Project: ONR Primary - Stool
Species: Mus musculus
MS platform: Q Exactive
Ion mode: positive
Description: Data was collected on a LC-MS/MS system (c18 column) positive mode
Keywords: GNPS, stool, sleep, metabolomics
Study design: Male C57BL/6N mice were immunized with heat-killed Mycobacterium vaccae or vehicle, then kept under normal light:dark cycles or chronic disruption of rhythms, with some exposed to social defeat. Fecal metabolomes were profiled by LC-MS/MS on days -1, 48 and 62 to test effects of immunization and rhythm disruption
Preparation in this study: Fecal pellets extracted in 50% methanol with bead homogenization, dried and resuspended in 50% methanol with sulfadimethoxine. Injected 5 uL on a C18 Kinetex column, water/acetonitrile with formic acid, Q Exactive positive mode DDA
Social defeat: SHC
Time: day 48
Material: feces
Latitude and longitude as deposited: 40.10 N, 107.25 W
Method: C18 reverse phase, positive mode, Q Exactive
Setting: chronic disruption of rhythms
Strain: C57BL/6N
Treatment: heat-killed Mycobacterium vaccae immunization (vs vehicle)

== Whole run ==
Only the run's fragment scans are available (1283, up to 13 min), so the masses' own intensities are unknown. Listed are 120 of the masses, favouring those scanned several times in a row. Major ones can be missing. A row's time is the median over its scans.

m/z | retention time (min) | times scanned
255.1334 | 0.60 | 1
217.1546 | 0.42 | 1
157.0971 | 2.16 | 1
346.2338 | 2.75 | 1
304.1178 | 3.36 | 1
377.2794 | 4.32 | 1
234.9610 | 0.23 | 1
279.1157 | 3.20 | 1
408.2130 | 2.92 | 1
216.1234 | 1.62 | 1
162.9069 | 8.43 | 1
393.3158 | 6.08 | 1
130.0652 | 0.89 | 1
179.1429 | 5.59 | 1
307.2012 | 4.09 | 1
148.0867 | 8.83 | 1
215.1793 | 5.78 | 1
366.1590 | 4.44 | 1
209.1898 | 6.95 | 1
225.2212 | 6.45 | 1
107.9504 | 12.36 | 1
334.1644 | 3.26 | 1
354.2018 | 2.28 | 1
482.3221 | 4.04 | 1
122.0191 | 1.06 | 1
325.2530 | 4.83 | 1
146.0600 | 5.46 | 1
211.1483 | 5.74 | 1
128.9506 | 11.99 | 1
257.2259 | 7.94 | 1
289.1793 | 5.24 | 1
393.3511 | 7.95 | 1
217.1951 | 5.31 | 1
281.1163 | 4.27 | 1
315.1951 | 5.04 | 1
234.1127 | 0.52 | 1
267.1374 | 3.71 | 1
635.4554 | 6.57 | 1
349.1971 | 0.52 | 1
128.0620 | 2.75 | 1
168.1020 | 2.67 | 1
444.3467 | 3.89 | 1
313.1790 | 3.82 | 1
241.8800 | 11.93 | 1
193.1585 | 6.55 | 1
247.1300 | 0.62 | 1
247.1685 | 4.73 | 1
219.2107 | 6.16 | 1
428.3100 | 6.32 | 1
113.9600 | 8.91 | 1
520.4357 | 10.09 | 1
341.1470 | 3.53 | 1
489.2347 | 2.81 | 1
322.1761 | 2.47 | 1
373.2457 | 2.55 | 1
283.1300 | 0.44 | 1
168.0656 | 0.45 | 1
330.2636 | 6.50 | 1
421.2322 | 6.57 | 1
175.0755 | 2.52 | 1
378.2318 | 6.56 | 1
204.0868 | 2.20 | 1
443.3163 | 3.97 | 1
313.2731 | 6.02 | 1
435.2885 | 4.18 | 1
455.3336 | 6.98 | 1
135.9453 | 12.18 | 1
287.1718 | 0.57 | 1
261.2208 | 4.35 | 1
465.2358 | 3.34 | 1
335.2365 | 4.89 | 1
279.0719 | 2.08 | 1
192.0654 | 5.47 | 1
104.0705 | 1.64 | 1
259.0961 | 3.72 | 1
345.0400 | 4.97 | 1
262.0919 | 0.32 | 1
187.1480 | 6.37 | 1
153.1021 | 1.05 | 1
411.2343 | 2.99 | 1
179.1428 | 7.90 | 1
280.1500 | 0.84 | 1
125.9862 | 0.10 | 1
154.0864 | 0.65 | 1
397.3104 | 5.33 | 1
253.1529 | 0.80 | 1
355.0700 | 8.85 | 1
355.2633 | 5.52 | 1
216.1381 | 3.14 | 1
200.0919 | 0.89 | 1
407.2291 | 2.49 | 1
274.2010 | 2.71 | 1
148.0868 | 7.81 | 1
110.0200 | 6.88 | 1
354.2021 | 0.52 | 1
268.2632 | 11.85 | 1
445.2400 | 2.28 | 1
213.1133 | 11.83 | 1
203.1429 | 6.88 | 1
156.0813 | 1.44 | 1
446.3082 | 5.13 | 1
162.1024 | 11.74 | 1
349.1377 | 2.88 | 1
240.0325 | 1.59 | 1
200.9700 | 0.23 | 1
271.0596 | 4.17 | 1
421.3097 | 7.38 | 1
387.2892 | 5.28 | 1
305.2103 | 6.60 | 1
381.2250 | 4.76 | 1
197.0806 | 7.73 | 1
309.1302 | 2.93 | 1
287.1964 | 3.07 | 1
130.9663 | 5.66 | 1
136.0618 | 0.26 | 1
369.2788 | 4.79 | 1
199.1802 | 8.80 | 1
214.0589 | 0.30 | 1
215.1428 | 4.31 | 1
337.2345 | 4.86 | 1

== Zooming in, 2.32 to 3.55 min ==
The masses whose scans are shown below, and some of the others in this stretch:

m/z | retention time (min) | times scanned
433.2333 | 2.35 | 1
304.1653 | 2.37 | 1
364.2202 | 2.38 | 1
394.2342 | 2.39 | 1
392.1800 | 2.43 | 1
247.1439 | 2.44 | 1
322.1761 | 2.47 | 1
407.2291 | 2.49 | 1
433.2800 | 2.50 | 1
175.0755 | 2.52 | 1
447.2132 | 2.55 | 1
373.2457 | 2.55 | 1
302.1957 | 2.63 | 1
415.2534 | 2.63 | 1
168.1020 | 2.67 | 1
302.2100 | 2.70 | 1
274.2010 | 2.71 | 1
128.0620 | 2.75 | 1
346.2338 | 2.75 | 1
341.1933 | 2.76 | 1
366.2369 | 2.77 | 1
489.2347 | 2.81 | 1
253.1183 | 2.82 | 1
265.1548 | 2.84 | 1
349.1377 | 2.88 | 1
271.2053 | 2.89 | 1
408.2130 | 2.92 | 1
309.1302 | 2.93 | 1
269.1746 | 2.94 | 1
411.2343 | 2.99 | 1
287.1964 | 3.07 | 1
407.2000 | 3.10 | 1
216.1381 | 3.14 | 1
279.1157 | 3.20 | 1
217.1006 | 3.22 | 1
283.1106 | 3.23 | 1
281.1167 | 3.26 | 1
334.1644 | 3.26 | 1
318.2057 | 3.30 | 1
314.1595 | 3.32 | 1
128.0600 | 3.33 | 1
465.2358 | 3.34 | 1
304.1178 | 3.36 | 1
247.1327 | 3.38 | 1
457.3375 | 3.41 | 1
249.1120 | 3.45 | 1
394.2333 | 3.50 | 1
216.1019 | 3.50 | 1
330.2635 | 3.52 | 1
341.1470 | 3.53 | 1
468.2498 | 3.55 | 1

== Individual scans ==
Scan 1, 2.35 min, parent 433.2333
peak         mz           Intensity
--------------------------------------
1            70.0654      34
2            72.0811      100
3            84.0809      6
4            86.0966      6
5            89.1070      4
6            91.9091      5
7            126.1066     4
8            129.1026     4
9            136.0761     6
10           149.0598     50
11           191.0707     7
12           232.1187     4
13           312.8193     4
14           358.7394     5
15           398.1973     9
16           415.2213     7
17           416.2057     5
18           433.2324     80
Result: Composition C23H33N2O6+; not identified further.
Fragment ions:
  70.0654: C4H8N+
  72.0811: C4H10N+
  84.0809: C5H10N+
  86.0966: C5H12N+
  89.1070: C4H13N2+
  129.1026: C6H13N2O+
  136.0761: C8H10NO+
  149.0598: C9H9O2+
  191.0707: C11H11O3+
  232.1187: C10H18NO5+
  398.1973: C23H28NO5+ (loss of H2O + NH3)
  416.2057: C23H30NO6+ (loss of NH3)
  433.2324: precursor

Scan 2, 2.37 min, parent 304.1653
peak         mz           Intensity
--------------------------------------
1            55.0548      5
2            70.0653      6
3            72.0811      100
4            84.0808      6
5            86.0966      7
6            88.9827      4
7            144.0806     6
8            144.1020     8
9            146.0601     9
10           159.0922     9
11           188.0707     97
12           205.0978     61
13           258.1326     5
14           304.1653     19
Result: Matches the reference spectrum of Val-trp. Formula C16H21N3O3, ion [M+H]+, structure CC(C)C(N)C(=O)NC(Cc1c[nH]c2ccccc12)C(=O)O.
Fragment ions:
  55.0548: C4H7+
  70.0653: C4H8N+
  72.0811: C4H10N+ valine immonium
  84.0808: C5H10N+
  86.0966: C5H12N+
  144.0806: C10H10N+
  144.1020: C7H14NO2+
  146.0601: C9H8NO+
  159.0922: C10H11N2+ tryptophan immonium
  188.0707: C11H10NO2+ (*C(Cc1c[nH]c2ccccc12)C(=O)O)
  205.0978: C11H13N2O2+ (*NC(Cc1c[nH]c2ccccc12)C(=O)O)
  304.1653: precursor

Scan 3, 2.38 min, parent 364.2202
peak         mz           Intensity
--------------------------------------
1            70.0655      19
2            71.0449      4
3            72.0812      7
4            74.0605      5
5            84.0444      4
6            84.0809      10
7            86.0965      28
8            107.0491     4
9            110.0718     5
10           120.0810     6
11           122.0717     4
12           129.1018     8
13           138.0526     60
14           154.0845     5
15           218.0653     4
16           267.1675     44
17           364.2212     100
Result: C17H31N3NaO4+; most likely C17H31N3O4 as [M+Na]+. No structure assigned.
Fragment ions:
  70.0655: C4H8N+
  72.0812: C4H10N+
  74.0605: C3H8NO+
  84.0444: C4H6NO+
  84.0809: C5H10N+
  86.0965: C5H12N+
  107.0491: C7H7O+
  110.0718: C5H8N3+
  120.0810: C8H10N+
  122.0717: C6H8N3+
  129.1018: C6H13N2O+
  138.0526: C5H9NNaO2+
  154.0845: C6H13NNaO2+
  267.1675: C12H24N2NaO3+ (loss of C5H7NO)
  364.2212: precursor
Ranked candidates for C17H31N3O4 [M+Na]+:
  Ile-Leu-Pro, CCC(C)C(N)C(=O)NC(CC(C)C)C(=O)N1CCCC1C(=O)O, p=0.06
  Ile-Ile-Pro, CCC(C)C(N)C(=O)NC(C(=O)N1CCCC1C(=O)O)C(C)CC, p=0.05
  something else, p=0.89

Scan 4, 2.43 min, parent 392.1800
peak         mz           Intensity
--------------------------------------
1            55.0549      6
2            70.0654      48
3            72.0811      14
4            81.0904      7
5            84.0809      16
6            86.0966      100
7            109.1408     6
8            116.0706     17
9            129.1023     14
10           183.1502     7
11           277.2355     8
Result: Low-mass fragments fit 129.1023 C6H13N2O+, 116.0706 C5H10NO2+, 86.0966 C5H12N+, 84.0809 C5H10N+, 72.0811 C4H10N+, 70.0654 C4H8N+.

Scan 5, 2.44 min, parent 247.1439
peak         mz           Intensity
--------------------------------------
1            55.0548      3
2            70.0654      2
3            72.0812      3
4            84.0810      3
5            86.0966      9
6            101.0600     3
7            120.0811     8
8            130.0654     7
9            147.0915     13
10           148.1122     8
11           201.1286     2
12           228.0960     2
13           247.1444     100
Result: Composition C14H19N2O2+; not identified further.
Fragment ions:
  55.0548: C4H7+
  70.0654: C4H8N+
  72.0812: C4H10N+
  84.0810: C5H10N+
  86.0966: C5H12N+
  101.0600: C5H9O2+
  120.0811: C8H10N+
  130.0654: C9H8N+
  147.0915: C9H11N2+
  148.1122: C10H14N+ (loss of C4H5NO2)
  247.1444: precursor

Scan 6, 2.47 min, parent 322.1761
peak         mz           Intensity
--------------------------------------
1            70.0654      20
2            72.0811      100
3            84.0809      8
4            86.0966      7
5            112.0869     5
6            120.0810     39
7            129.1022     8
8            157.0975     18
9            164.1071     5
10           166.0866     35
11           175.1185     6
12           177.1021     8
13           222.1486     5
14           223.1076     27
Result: [M+H]+ of C16H23N3O4; a weak lead is Val-Gly-Phe, CC(C)C(N)C(=O)NCC(=O)NC(Cc1ccccc1)C(=O)O or something close to it.
Fragment ions:
  70.0654: C4H8N+
  72.0811: C4H10N+
  84.0809: C5H10N+
  86.0966: C5H12N+
  112.0869: C5H10N3+
  120.0810: C8H10N+
  129.1022: C6H13N2O+
  157.0975: C7H13N2O2+
  164.1071: C10H14NO+
  166.0866: C9H12NO2+
  177.1021: C10H13N2O+
  222.1486: C13H20NO2+
  223.1076: C11H15N2O3+ (loss of C5H9NO)

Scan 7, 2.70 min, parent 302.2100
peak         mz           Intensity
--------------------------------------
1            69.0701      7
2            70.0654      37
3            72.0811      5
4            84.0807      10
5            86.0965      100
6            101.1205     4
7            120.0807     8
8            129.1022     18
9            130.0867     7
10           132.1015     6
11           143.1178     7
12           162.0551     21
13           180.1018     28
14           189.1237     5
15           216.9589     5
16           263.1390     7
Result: Low-mass fragments fit 130.0867 C6H12NO2+, 120.0807 C8H10N+, 86.0965 C5H12N+, 84.0807 C5H10N+, 70.0654 C4H8N+, 69.0701 C5H9+.

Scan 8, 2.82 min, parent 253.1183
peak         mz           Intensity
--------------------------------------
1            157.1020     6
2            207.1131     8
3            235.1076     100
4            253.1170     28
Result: C12H17N2O4+; most likely C12H16N2O4 as [M+H]+. No structure assigned.
Fragment ions:
  207.1131: C11H15N2O2+ (loss of CH2O2)
  235.1076: C12H15N2O3+ (loss of H2O)
  253.1170: precursor
Ranked candidates for C12H16N2O4 [M+H]+:
  3-ethyl-2,5-pyrazinedipropanoic acid, CCc1nc(CCC(=O)O)cnc1CCC(=O)O, p=0.35
  something else, p=0.65

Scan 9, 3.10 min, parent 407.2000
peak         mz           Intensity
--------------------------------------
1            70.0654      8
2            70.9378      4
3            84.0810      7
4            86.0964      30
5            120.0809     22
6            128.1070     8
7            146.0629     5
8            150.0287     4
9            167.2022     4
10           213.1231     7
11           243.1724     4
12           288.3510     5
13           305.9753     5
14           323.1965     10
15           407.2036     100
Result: Low-mass fragments fit 128.1070 C7H14NO+, 120.0809 C8H10N+, 86.0964 C5H12N+, 84.0810 C5H10N+, 70.0654 C4H8N+. Ranked ion formulas (unconfirmed): C21H31N2O4S+ 0.13.

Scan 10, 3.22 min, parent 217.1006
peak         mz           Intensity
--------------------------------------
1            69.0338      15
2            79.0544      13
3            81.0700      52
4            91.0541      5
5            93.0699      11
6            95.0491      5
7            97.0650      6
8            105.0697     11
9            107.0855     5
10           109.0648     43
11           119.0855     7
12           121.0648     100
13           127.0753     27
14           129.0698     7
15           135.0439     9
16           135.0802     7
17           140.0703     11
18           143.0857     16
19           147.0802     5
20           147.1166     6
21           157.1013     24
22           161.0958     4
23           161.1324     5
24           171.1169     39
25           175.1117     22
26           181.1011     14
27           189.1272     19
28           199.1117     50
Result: Low-mass fragments fit 143.0857 C11H11+, 140.0703 C7H10NO2+, 129.0698 C10H9+, 127.0753 C7H11O2+, 109.0648 C7H9O+, 107.0855 C8H11+, 97.0650 C6H9O+, 95.0491 C6H7O+, 93.0699 C7H9+, 91.0541 C7H7+, 81.0700 C6H9+, 79.0544 C6H7+, 69.0338 C4H5O+.

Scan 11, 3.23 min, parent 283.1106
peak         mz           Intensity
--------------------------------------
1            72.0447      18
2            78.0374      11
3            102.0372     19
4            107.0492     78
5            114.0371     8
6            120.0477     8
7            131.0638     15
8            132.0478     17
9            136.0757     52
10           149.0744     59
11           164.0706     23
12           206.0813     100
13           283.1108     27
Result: C13H19N2O3S+; most likely C13H18N2O3S as [M+H]+. No structure assigned.
Fragment ions:
  72.0447: C3H6NO+
  78.0374: C2H8NS+
  102.0372: C4H8NS+
  107.0492: C7H7O+
  114.0371: C5H8NS+
  120.0477: C4H10NOS+
  131.0638: C5H11N2S+
  132.0478: C5H10NOS+
  136.0757: C8H10NO+
  149.0744: C5H13N2OS+
  164.0706: C9H10NO2+
  206.0813: C11H12NO3+ (loss of C2H7NS)
  283.1108: precursor
Ranked candidates for C13H18N2O3S [M+H]+:
  O=C(CCN=C(O)Cc1ccc(O)cc1)NCCS (in silico), p=0.12
  something else, p=0.88

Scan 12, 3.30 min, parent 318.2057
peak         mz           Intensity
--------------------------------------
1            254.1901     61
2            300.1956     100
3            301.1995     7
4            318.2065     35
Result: Composition C19H28NO3+; not identified further.
Fragment ions:
  254.1901: C18H24N+ (loss of CH2O2 + H2O)
  300.1956: C19H26NO2+ (loss of H2O)
  318.2065: precursor

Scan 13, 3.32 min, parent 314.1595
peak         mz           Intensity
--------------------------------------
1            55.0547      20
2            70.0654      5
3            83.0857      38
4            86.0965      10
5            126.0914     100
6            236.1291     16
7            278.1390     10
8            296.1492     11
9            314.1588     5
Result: Composition C15H24NO6+; not identified further.
Fragment ions:
  55.0547: C4H7+
  70.0654: C4H8N+
  83.0857: C6H11+
  86.0965: C5H12N+
  126.0914: C7H12NO+
  236.1291: C13H18NO3+ (loss of C2H6O3)
  278.1390: C15H20NO4+ (loss of 2 H2O)
  296.1492: C15H22NO5+ (loss of H2O)
  314.1588: precursor

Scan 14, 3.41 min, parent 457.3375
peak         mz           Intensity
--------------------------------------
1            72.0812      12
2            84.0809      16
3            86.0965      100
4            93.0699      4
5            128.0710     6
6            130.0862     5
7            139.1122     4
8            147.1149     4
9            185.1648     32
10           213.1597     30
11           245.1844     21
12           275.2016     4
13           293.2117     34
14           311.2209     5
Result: C23H45N4O5+; most likely C23H44N4O5 as [M+H]+. No structure assigned.
Fragment ions:
  72.0812: C4H10N+
  84.0809: C5H10N+
  86.0965: C5H12N+
  93.0699: C7H9+
  128.0710: C6H10NO2+
  130.0862: C6H12NO2+
  139.1122: C9H15O+
  185.1648: C10H21N2O+
  213.1597: C11H21N2O2+
  293.2117: C18H29O3+
  311.2209: C18H31O4+

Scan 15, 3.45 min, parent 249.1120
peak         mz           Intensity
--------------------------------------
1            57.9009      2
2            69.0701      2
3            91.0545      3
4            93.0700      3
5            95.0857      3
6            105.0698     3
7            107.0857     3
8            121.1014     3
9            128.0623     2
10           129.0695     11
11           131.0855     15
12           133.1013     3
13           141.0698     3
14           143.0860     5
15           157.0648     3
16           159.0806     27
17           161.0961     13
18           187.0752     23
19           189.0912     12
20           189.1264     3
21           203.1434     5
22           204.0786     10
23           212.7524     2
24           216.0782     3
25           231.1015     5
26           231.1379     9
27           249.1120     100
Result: Composition C14H17O4+; not identified further.
Fragment ions:
  69.0701: C5H9+
  91.0545: C7H7+
  93.0700: C7H9+
  95.0857: C7H11+
  105.0698: C8H9+
  107.0857: C8H11+
  121.1014: C9H13+
  129.0695: C10H9+
  131.0855: C10H11+
  133.1013: C10H13+
  141.0698: C11H9+
  143.0860: C11H11+
  157.0648: C11H9O+ (loss of C3H8O3)
  159.0806: C11H11O+ (loss of C3H6O3)
  161.0961: C11H13O+ (loss of C3H4O3)
  187.0752: C12H11O2+ (loss of C2H6O2)
  189.0912: C12H13O2+ (loss of C2H4O2)
  204.0786: C12H12O3+•
  231.1015: C14H15O3+ (loss of H2O)
  249.1120: precursor

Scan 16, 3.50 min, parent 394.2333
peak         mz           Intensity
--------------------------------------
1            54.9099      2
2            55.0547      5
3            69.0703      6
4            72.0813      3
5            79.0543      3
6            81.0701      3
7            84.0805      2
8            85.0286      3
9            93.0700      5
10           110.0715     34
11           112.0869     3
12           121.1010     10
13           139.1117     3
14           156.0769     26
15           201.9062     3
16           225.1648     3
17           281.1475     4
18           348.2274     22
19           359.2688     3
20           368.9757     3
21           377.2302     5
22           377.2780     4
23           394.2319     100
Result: Composition C20H32N3O5+; not identified further.
Fragment ions:
  55.0547: C4H7+
  69.0703: C5H9+
  72.0813: C4H10N+
  79.0543: C6H7+
  81.0701: C6H9+
  84.0805: C5H10N+
  85.0286: C4H5O2+
  93.0700: C7H9+
  110.0715: C5H8N3+
  112.0869: C5H10N3+
  121.1010: C9H13+
  139.1117: C9H15O+
  156.0769: C6H10N3O2+
  225.1648: C17H21+
  348.2274: C19H30N3O3+ (loss of CH2O2)
  377.2302: C20H31N3O4+•
  394.2319: precursor

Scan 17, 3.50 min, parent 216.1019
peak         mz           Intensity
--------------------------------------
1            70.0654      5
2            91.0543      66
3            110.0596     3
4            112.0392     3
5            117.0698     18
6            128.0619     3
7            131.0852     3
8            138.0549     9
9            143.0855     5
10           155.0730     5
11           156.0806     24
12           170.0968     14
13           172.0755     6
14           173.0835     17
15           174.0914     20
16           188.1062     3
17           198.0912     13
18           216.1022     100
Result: Composition C13H14NO2+; not identified further.
Fragment ions:
  70.0654: C4H8N+
  91.0543: C7H7+
  110.0596: C6H8NO+
  112.0392: C5H6NO2+
  117.0698: C9H9+ (loss of C4H5NO2)
  131.0852: C10H11+ (loss of C3H3NO2)
  138.0549: C7H8NO2+ (loss of C6H6)
  143.0855: C11H11+ (loss of C2H3NO2)
  156.0806: C11H10N+ (loss of C2H4O2)
  170.0968: C12H12N+ (loss of CH2O2)
  172.0755: C11H10NO+ (loss of C2H4O)
  173.0835: C11H11NO+•
  174.0914: C11H12NO+ (loss of C2H2O)
  188.1062: C12H14NO+ (loss of CO)
  198.0912: C13H12NO+ (loss of H2O)
  216.1022: precursor

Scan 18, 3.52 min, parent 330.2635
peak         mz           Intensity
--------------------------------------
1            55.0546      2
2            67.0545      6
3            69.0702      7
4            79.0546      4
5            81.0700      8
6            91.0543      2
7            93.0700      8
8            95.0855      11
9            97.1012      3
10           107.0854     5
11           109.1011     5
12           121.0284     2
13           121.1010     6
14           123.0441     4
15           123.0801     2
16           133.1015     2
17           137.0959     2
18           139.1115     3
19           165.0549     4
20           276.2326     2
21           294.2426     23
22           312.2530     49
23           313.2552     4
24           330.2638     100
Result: C18H36NO4+; most likely C18H35NO4 as [M+H]+. No structure assigned.
Fragment ions:
  55.0546: C4H7+
  67.0545: C5H7+
  69.0702: C5H9+
  79.0546: C6H7+
  81.0700: C6H9+
  91.0543: C7H7+
  93.0700: C7H9+
  95.0855: C7H11+
  97.1012: C7H13+
  107.0854: C8H11+
  109.1011: C8H13+
  121.0284: C7H5O2+
  121.1010: C9H13+
  123.0441: C7H7O2+
  123.0801: C8H11O+
  133.1015: C10H13+
  137.0959: C9H13O+
  139.1115: C9H15O+
  276.2326: C18H30NO+ (loss of 3 H2O)
  294.2426: C18H32NO2+ (loss of 2 H2O)
  312.2530: C18H34NO3+ (loss of H2O)
  330.2638: precursor

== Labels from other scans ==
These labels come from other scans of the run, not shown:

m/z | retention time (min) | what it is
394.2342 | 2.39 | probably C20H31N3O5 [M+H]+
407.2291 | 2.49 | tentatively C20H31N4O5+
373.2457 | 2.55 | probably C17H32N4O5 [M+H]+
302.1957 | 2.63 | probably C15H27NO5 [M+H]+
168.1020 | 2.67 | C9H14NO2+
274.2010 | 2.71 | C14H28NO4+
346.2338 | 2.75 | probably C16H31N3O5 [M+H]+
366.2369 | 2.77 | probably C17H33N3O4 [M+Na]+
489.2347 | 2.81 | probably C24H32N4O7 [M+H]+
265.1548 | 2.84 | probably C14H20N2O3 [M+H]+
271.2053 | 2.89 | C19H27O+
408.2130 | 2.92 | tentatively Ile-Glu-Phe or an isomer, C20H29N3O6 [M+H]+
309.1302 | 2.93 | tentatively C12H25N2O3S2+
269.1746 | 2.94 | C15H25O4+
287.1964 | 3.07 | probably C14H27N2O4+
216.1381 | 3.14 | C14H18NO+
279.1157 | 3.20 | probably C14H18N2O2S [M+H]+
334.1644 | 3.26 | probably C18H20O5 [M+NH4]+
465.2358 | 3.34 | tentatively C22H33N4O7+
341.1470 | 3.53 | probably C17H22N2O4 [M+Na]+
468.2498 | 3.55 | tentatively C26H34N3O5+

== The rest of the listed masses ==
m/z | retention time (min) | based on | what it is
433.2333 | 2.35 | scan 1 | C23H33N2O6+
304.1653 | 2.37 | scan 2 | putatively Val-trp, C16H21N3O3 [M+H]+
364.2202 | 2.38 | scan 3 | probably C17H31N3O4 [M+Na]+
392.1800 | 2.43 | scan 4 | unlabelled
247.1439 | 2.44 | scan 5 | C14H19N2O2+
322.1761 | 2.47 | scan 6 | tentatively Val-Gly-Phe or an isomer, C16H23N3O4 [M+H]+
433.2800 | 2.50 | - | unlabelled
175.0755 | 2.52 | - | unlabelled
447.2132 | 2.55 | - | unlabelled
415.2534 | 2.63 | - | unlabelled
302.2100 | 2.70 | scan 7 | unlabelled
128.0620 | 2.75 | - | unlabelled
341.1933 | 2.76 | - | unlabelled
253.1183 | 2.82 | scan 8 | probably C12H16N2O4 [M+H]+
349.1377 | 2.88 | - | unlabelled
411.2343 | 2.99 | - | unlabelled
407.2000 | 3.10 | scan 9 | unlabelled
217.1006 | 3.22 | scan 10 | unlabelled
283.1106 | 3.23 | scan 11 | probably C13H18N2O3S [M+H]+
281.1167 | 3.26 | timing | probably [M+H-2H2O]+ of the molecule that gives 334.1644 (C18H20O5)
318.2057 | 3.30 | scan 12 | C19H28NO3+
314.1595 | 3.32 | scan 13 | C15H24NO6+
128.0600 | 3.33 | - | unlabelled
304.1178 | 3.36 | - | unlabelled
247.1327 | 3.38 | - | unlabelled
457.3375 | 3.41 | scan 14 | probably C23H44N4O5 [M+H]+
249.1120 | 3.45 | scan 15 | C14H17O4+
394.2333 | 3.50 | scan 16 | C20H32N3O5+
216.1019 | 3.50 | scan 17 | C13H14NO2+
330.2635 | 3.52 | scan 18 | probably C18H35NO4 [M+H]+

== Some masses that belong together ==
- At 3.26 min, 2 masses probably come from one molecule, C18H20O5: 334.1644 [M+NH4]+ and 281.1167 [M+H-2H2O]+.